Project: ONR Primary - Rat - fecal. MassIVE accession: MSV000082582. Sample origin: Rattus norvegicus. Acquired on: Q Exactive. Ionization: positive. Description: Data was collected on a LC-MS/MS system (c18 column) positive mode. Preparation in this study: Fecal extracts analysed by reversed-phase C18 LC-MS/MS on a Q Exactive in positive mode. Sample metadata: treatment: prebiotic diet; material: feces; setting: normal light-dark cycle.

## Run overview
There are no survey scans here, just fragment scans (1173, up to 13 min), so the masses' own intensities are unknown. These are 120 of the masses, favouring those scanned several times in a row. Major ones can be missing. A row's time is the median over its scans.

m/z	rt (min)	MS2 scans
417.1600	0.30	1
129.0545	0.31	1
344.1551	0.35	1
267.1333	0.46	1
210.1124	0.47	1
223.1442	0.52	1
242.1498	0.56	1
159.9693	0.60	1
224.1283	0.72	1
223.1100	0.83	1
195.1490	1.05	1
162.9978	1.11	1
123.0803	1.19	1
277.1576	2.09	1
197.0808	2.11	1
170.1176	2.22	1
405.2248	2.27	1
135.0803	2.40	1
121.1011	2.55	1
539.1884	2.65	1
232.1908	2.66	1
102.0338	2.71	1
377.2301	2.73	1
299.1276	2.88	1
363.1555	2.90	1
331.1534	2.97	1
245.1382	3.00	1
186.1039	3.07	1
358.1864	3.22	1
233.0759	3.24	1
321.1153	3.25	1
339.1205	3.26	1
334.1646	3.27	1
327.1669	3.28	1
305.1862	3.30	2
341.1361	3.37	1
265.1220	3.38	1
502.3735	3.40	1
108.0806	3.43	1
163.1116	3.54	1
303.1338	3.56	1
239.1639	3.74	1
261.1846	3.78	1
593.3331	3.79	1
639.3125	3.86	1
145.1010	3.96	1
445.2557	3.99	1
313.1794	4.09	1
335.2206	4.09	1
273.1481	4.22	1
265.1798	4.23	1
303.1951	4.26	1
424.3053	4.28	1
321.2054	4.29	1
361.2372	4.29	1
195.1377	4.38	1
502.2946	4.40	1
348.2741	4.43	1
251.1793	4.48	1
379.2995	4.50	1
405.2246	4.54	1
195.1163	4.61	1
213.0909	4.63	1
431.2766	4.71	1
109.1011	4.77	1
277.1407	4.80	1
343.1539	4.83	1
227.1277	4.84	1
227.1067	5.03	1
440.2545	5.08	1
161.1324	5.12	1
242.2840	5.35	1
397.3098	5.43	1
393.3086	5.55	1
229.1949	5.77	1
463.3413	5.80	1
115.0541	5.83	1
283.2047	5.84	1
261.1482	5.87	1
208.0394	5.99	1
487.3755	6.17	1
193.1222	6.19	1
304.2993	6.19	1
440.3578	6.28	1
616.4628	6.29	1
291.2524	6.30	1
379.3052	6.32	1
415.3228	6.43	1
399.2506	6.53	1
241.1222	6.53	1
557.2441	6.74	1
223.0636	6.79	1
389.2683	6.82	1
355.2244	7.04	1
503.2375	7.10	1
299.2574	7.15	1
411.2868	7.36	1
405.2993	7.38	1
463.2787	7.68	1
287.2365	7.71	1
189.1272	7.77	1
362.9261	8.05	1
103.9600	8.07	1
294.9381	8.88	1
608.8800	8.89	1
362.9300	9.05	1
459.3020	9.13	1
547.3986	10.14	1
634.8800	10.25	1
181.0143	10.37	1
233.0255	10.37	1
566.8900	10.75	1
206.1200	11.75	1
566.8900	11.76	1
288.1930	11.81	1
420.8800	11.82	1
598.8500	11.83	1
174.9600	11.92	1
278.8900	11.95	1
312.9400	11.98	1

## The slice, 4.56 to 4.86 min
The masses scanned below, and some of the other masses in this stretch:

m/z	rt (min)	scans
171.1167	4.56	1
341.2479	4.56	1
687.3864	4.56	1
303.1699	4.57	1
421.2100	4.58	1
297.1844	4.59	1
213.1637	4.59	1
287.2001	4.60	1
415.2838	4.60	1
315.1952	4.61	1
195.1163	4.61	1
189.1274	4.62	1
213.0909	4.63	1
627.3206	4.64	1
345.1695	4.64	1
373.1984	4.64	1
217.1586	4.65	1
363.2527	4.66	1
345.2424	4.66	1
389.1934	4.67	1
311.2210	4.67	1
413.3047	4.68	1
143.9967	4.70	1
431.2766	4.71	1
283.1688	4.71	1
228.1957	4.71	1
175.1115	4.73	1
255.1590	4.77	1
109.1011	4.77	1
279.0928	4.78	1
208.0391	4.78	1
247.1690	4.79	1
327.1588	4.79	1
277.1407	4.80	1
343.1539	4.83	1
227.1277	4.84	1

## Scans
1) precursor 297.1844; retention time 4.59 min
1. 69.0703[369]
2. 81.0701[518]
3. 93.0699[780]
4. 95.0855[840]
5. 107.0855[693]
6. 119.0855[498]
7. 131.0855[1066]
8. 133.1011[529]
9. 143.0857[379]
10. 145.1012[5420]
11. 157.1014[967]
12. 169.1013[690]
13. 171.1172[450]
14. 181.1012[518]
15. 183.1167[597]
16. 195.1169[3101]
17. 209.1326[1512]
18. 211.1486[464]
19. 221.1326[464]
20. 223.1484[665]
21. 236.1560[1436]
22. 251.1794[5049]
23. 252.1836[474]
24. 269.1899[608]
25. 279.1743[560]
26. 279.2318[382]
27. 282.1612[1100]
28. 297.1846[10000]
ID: Ion formula C20H25O2+; adduct and structure open. Likely class: Prenol lipids.
Peak formulas, by exact mass:
69.0703 = C5H9+
81.0701 = C6H9+
93.0699 = C7H9+
95.0855 = C7H11+
107.0855 = C8H11+
119.0855 = C9H11+
131.0855 = C10H11+
133.1011 = C10H13+
143.0857 = C11H11+
145.1012 = C11H13+
157.1014 = C12H13+
169.1013 = C13H13+
171.1172 = C13H15+
181.1012 = C14H13+
183.1167 = C14H15+
195.1169 = C15H15+
209.1326 = C16H17+
211.1486 = C16H19+
221.1326 = C17H17+
223.1484 = C17H19+
236.1560 = C18H20+•
251.1794 = C19H23+
269.1899 = C19H25O+
279.1743 = C20H23O+
282.1612 = C19H22O2+•
297.1846 = precursor

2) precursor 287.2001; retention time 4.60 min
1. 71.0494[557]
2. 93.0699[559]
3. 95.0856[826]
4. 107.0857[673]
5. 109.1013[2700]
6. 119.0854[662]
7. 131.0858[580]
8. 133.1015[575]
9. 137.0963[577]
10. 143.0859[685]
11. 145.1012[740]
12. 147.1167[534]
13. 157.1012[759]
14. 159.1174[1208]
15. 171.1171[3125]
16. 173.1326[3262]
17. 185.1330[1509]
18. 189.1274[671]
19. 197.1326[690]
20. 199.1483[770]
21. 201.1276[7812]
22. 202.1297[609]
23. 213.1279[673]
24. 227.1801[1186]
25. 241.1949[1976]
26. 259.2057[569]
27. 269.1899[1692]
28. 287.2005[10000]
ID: Ion formula C19H27O2+; adduct and structure open.
Peak formulas, by exact mass:
71.0494 = C4H7O+
93.0699 = C7H9+
95.0856 = C7H11+
107.0857 = C8H11+
109.1013 = C8H13+
119.0854 = C9H11+
131.0858 = C10H11+
133.1015 = C10H13+
137.0963 = C9H13O+
143.0859 = C11H11+
145.1012 = C11H13+
147.1167 = C11H15+
157.1012 = C12H13+
159.1174 = C12H15+
171.1171 = C13H15+
173.1326 = C13H17+
185.1330 = C14H17+
189.1274 = C13H17O+
197.1326 = C15H17+
199.1483 = C15H19+
201.1276 = C14H17O+
213.1279 = C15H17O+
227.1801 = C17H23+
241.1949 = C18H25+
259.2057 = C18H27O+
269.1899 = C19H25O+
287.2005 = precursor

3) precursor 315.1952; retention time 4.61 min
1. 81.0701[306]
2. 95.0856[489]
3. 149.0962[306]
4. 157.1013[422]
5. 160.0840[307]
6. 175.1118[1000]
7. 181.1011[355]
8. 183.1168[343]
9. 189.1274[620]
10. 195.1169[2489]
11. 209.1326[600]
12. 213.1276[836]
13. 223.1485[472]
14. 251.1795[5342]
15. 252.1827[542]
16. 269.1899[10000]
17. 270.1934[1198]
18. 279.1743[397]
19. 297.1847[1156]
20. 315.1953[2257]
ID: Ion formula C20H27O3+; adduct and structure open. Likely class: Prenol lipids.
Peak formulas, by exact mass:
95.0856 = C7H11+
157.1013 = C12H13+
175.1118 = C12H15O+
189.1274 = C13H17O+
195.1169 = C15H15+
209.1326 = C16H17+
213.1276 = C15H17O+
223.1485 = C17H19+
251.1795 = C19H23+
269.1899 = C19H25O+
297.1847 = C20H25O2+
315.1953 = precursor

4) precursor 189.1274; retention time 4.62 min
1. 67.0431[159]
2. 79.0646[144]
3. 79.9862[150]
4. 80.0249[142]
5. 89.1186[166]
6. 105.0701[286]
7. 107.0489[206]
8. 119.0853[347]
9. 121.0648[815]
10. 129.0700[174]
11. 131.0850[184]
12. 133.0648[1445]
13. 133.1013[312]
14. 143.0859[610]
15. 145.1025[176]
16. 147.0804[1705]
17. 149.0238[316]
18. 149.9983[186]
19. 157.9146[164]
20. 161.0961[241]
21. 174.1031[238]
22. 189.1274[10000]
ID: Ion formula C13H17O+; adduct and structure open.
Peak formulas, by exact mass:
105.0701 = C8H9+
107.0489 = C7H7O+
119.0853 = C9H11+
121.0648 = C8H9O+
129.0700 = C10H9+
131.0850 = C10H11+
133.0648 = C9H9O+
133.1013 = C10H13+
143.0859 = C11H11+
147.0804 = C10H11O+
161.0961 = C11H13O+
174.1031 = C12H14O+•
189.1274 = precursor

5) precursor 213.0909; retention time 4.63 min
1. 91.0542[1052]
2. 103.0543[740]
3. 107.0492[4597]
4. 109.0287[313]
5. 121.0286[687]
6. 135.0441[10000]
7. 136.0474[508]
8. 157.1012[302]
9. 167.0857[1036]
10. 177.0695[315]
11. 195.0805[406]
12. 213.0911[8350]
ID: Ion formula C14H13O2+; adduct and structure open. Likely class: Stilbenes.
Peak formulas, by exact mass:
91.0542 = C7H7+
103.0543 = C8H7+
107.0492 = C7H7O+
121.0286 = C7H5O2+
135.0441 = C8H7O2+
167.0857 = C13H11+
195.0805 = C14H11O+
213.0911 = precursor

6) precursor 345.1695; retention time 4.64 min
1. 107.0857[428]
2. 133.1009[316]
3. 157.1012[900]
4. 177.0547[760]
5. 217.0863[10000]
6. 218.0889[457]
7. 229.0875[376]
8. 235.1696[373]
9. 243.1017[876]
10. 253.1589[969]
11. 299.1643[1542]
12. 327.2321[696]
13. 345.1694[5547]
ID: Ion formula C20H25O5+; adduct and structure open. Likely class: Prenol lipids.
Peak formulas, by exact mass:
107.0857 = C8H11+
157.1012 = C12H13+
177.0547 = C10H9O3+
217.0863 = C13H13O3+
243.1017 = C15H15O3+
253.1589 = C18H21O+
299.1643 = C19H23O3+
345.1694 = precursor

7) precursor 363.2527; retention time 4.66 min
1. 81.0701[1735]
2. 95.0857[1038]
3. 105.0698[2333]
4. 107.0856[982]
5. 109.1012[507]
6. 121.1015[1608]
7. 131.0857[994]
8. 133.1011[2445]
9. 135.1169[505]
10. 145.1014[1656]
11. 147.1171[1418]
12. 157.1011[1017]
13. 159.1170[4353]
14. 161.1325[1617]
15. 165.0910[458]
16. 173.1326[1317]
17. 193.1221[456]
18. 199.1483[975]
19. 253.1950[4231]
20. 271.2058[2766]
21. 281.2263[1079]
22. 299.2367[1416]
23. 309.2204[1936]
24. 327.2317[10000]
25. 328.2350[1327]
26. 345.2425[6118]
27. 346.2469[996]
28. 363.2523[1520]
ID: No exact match. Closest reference: cholic acid, CC(CCC(=O)O)C1CCC2C3C(O)CC4CC(O)CCC4(C)C3CC(O)C12C ([M+H-H2O]+ 391.2843), shifted by -28.0313 (-C2H4). Ion formula C22H35O4+. The formula is firmer than the structure.
Peak formulas, by exact mass:
81.0701 = C6H9+
95.0857 = C7H11+
105.0698 = C8H9+
107.0856 = C8H11+
109.1012 = C8H13+
121.1015 = C9H13+
131.0857 = C10H11+
133.1011 = C10H13+
135.1169 = C10H15+
145.1014 = C11H13+
147.1171 = C11H15+
157.1011 = C12H13+
159.1170 = C12H15+
161.1325 = C12H17+
165.0910 = C10H13O2+
173.1326 = C13H17+
193.1221 = C12H17O2+
199.1483 = C15H19+
281.2263 = C21H29+
309.2204 = C22H29O+
327.2317 = C22H31O2+
345.2425 = C22H33O3+
363.2523 = precursor

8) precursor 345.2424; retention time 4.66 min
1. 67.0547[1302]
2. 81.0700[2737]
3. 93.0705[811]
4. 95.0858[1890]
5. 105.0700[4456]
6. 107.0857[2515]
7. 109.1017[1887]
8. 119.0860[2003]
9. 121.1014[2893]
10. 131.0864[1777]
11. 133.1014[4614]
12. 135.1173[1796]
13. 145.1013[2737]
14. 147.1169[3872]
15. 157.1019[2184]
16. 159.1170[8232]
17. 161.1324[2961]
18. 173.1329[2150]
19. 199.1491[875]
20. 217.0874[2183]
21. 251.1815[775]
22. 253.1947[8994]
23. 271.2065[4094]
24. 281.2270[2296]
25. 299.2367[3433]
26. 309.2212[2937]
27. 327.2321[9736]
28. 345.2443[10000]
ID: Level 3: related to the [M+H-H2O]+ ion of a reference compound, CC1(C(=O)O)CCCC2(C)C1CCC13CC(CCC21)C1(CO)OC31, with +C2H4 (+28.0313 Da). Ion formula C22H33O3+. The link is tentative.
Peak formulas, by exact mass:
81.0700 = C6H9+
93.0705 = C7H9+
95.0858 = C7H11+
105.0700 = C8H9+
107.0857 = C8H11+
109.1017 = C8H13+
119.0860 = C9H11+
121.1014 = C9H13+
131.0864 = C10H11+
133.1014 = C10H13+
135.1173 = C10H15+
145.1013 = C11H13+
147.1169 = C11H15+
157.1019 = C12H13+
159.1170 = C12H15+
161.1324 = C12H17+
173.1329 = C13H17+
199.1491 = C15H19+
253.1947 = C19H25+
271.2065 = C19H27O+
281.2270 = C21H29+
299.2367 = C21H31O+
309.2212 = C22H29O+
327.2321 = C22H31O2+
345.2443 = precursor

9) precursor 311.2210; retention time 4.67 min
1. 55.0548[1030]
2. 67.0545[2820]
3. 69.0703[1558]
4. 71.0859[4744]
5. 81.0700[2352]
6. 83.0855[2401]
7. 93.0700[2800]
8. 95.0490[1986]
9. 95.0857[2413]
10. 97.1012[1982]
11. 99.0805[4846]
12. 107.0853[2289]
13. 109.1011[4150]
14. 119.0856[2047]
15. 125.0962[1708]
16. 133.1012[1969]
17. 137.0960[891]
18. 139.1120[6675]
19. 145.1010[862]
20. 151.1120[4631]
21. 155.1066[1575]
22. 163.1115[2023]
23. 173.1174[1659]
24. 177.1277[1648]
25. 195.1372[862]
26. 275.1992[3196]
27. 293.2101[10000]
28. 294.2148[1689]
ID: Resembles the [M+H]+ spectrum of FA 18:3;O (m/z 295.2268); the precursor differs by +O. Formula C18H30O4, [M+H]+. The link is tentative.
Peak formulas, by exact mass:
55.0548 = C4H7+
67.0545 = C5H7+
69.0703 = C5H9+
71.0859 = C5H11+
81.0700 = C6H9+
83.0855 = C6H11+
93.0700 = C7H9+
95.0490 = C6H7O+
95.0857 = C7H11+
97.1012 = C7H13+
99.0805 = C6H11O+
107.0853 = C8H11+
109.1011 = C8H13+
119.0856 = C9H11+
125.0962 = C8H13O+
133.1012 = C10H13+
137.0960 = C9H13O+
139.1120 = C9H15O+
145.1010 = C11H13+
151.1120 = C10H15O+
163.1115 = C11H15O+
177.1277 = C12H17O+
195.1372 = C12H19O2+
293.2101 = C18H29O3+

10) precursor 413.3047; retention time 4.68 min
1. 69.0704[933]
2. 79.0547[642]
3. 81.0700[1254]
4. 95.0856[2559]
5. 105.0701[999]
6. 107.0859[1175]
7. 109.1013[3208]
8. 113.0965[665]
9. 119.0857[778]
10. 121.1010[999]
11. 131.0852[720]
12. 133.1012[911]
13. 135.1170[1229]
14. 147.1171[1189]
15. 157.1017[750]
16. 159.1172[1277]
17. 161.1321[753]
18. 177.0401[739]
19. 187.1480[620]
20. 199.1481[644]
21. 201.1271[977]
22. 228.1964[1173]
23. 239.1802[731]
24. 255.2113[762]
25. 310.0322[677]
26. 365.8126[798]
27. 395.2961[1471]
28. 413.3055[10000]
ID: Ion formula C27H41O3+; adduct and structure open.
Peak formulas, by exact mass:
69.0704 = C5H9+
79.0547 = C6H7+
81.0700 = C6H9+
95.0856 = C7H11+
105.0701 = C8H9+
107.0859 = C8H11+
109.1013 = C8H13+
113.0965 = C7H13O+
119.0857 = C9H11+
121.1010 = C9H13+
131.0852 = C10H11+
133.1012 = C10H13+
135.1170 = C10H15+
147.1171 = C11H15+
157.1017 = C12H13+
159.1172 = C12H15+
161.1321 = C12H17+
187.1480 = C14H19+
199.1481 = C15H19+
201.1271 = C14H17O+
239.1802 = C18H23+
255.2113 = C19H27+
395.2961 = C27H39O2+
413.3055 = precursor

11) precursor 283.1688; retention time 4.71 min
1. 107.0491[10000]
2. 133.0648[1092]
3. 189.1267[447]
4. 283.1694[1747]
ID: Ion formula C19H23O2+; adduct and structure open.
Chance of each structure for C19H24O3 [M+H-H2O]+:
Centrolobol, Oc1ccc(CCCCC(O)CCc2ccc(O)cc2)cc1, p=0.10
none of these, p=0.90
Peak formulas, by exact mass:
107.0491 = C7H7O+
133.0648 = C9H9O+
189.1267 = C13H17O+
283.1694 = precursor

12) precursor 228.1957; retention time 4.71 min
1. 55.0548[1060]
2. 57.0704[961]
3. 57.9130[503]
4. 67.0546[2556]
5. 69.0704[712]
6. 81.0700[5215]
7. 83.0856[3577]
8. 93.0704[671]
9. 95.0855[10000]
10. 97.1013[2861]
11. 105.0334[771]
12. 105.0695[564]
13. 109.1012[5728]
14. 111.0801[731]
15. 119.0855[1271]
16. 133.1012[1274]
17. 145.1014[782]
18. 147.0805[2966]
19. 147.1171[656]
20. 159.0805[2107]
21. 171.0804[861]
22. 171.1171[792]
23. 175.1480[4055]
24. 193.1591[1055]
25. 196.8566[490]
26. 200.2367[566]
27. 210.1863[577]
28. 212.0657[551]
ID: Ion formula C13H26NO2+; adduct and structure open.
Peak formulas, by exact mass:
55.0548 = C4H7+
57.0704 = C4H9+
67.0546 = C5H7+
69.0704 = C5H9+
81.0700 = C6H9+
83.0856 = C6H11+
93.0704 = C7H9+
95.0855 = C7H11+
97.1013 = C7H13+
105.0695 = C8H9+
109.1012 = C8H13+
111.0801 = C7H11O+
119.0855 = C9H11+
133.1012 = C10H13+
147.1171 = C11H15+
175.1480 = C13H19+
193.1591 = C13H21O+
210.1863 = C13H24NO+

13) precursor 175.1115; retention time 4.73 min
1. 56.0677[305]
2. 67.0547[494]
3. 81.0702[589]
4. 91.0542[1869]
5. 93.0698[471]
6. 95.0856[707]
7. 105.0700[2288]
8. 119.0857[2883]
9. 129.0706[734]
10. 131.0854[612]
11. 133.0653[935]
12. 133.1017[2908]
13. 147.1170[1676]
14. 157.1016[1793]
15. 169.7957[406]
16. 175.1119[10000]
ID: Ion formula C12H15O+; adduct and structure open.
Peak formulas, by exact mass:
67.0547 = C5H7+
81.0702 = C6H9+
91.0542 = C7H7+
93.0698 = C7H9+
95.0856 = C7H11+
105.0700 = C8H9+
119.0857 = C9H11+
129.0706 = C10H9+
131.0854 = C10H11+
133.0653 = C9H9O+
133.1017 = C10H13+
147.1170 = C11H15+
157.1016 = C12H13+
175.1119 = precursor

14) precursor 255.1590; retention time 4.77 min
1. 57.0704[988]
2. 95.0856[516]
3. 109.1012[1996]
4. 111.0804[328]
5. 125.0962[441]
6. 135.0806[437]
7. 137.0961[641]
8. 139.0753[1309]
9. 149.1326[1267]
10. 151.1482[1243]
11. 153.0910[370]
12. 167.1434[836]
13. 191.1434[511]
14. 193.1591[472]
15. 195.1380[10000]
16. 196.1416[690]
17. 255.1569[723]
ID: Ion formula C14H23O4+; adduct and structure open.
Peak formulas, by exact mass:
57.0704 = C4H9+
95.0856 = C7H11+
109.1012 = C8H13+
125.0962 = C8H13O+
135.0806 = C9H11O+
137.0961 = C9H13O+
139.0753 = C8H11O2+
149.1326 = C11H17+
151.1482 = C11H19+
167.1434 = C11H19O+
191.1434 = C13H19O+
193.1591 = C13H21O+
195.1380 = C12H19O2+
255.1569 = precursor

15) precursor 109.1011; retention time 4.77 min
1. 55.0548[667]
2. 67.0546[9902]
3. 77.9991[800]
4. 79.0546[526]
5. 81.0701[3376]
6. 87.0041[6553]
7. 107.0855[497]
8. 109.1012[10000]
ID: Ion formula C8H13+; adduct and structure open.
Peak formulas, by exact mass:
55.0548 = C4H7+
67.0546 = C5H7+
79.0546 = C6H7+
81.0701 = C6H9+
109.1012 = precursor

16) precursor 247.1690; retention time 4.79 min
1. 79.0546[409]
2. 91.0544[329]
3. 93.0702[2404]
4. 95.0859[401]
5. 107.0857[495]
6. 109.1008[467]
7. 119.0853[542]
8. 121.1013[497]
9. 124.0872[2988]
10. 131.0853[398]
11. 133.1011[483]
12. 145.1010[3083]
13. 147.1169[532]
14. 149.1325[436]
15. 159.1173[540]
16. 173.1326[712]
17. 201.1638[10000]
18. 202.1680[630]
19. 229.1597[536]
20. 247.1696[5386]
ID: Ion formula C16H23O2+; adduct and structure open.
Chance of each structure for C16H22O2 [M+H]+:
C=C1CCCC2(C)CC3OC(=O)C4(CC4)C3CC12, p=0.19
CC1=C2C3OC(=O)C(C)(C)C3CCC2(C)C=CC1, p=0.03
none of these, p=0.78
Peak formulas, by exact mass:
79.0546 = C6H7+
93.0702 = C7H9+
95.0859 = C7H11+
107.0857 = C8H11+
109.1008 = C8H13+
119.0853 = C9H11+
121.1013 = C9H13+
133.1011 = C10H13+
145.1010 = C11H13+
147.1169 = C11H15+
149.1325 = C11H17+
159.1173 = C12H15+
173.1326 = C13H17+
201.1638 = C15H21+
229.1597 = C16H21O+
247.1696 = precursor

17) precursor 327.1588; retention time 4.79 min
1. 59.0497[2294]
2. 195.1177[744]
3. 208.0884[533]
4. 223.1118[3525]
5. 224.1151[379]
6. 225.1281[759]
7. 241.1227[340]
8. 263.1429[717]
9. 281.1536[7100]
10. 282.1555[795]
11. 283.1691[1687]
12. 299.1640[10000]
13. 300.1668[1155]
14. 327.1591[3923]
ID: Ion formula C20H23O4+; adduct and structure open.
Peak formulas, by exact mass:
59.0497 = C3H7O+
195.1177 = C15H15+
223.1118 = C16H15O+
225.1281 = C16H17O+
263.1429 = C19H19O+
281.1536 = C19H21O2+
283.1691 = C19H23O2+
299.1640 = C19H23O3+
327.1591 = precursor

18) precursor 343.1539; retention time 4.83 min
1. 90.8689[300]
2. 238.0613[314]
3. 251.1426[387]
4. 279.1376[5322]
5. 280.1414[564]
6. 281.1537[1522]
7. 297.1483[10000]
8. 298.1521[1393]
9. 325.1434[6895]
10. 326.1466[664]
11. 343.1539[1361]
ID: Ion formula C20H23O5+; adduct and structure open.
Peak formulas, by exact mass:
279.1376 = C19H19O2+
281.1537 = C19H21O2+
297.1483 = C19H21O3+
325.1434 = C20H21O4+
343.1539 = precursor

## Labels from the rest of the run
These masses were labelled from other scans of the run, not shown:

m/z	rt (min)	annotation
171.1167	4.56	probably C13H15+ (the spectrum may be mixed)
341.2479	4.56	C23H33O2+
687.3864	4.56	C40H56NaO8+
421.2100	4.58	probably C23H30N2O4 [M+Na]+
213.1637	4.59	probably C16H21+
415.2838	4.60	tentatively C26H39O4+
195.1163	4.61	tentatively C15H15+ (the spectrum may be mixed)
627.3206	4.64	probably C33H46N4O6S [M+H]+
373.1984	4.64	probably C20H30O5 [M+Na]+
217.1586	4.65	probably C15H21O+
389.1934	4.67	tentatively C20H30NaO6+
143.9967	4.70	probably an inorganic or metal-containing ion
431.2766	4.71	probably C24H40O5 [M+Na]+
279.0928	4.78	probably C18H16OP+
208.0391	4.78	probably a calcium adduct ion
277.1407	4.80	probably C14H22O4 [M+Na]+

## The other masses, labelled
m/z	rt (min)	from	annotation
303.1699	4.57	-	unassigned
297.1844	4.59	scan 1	C20H25O2+
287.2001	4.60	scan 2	C19H27O2+
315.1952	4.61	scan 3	C20H27O3+
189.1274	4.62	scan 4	C13H17O+
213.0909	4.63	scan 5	C14H13O2+
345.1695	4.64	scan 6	C20H25O5+
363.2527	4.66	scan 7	C22H35O4+
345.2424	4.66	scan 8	C22H33O3+
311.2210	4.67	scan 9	probably C18H30O4 [M+H]+
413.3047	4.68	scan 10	C27H41O3+
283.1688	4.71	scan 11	C19H23O2+
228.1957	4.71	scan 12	C13H26NO2+
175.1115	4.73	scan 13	C12H15O+
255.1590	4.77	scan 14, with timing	probably [M+H]+ of the molecule that gives 277.1407 (C14H22O4)
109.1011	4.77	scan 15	C8H13+
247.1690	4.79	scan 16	C16H23O2+
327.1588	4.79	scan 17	C20H23O4+
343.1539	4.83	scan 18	C20H23O5+
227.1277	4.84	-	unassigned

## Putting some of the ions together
- At 4.80 min, 2 masses probably come from one molecule, C14H22O4: 277.1407 [M+Na]+ and 255.1590 [M+H]+.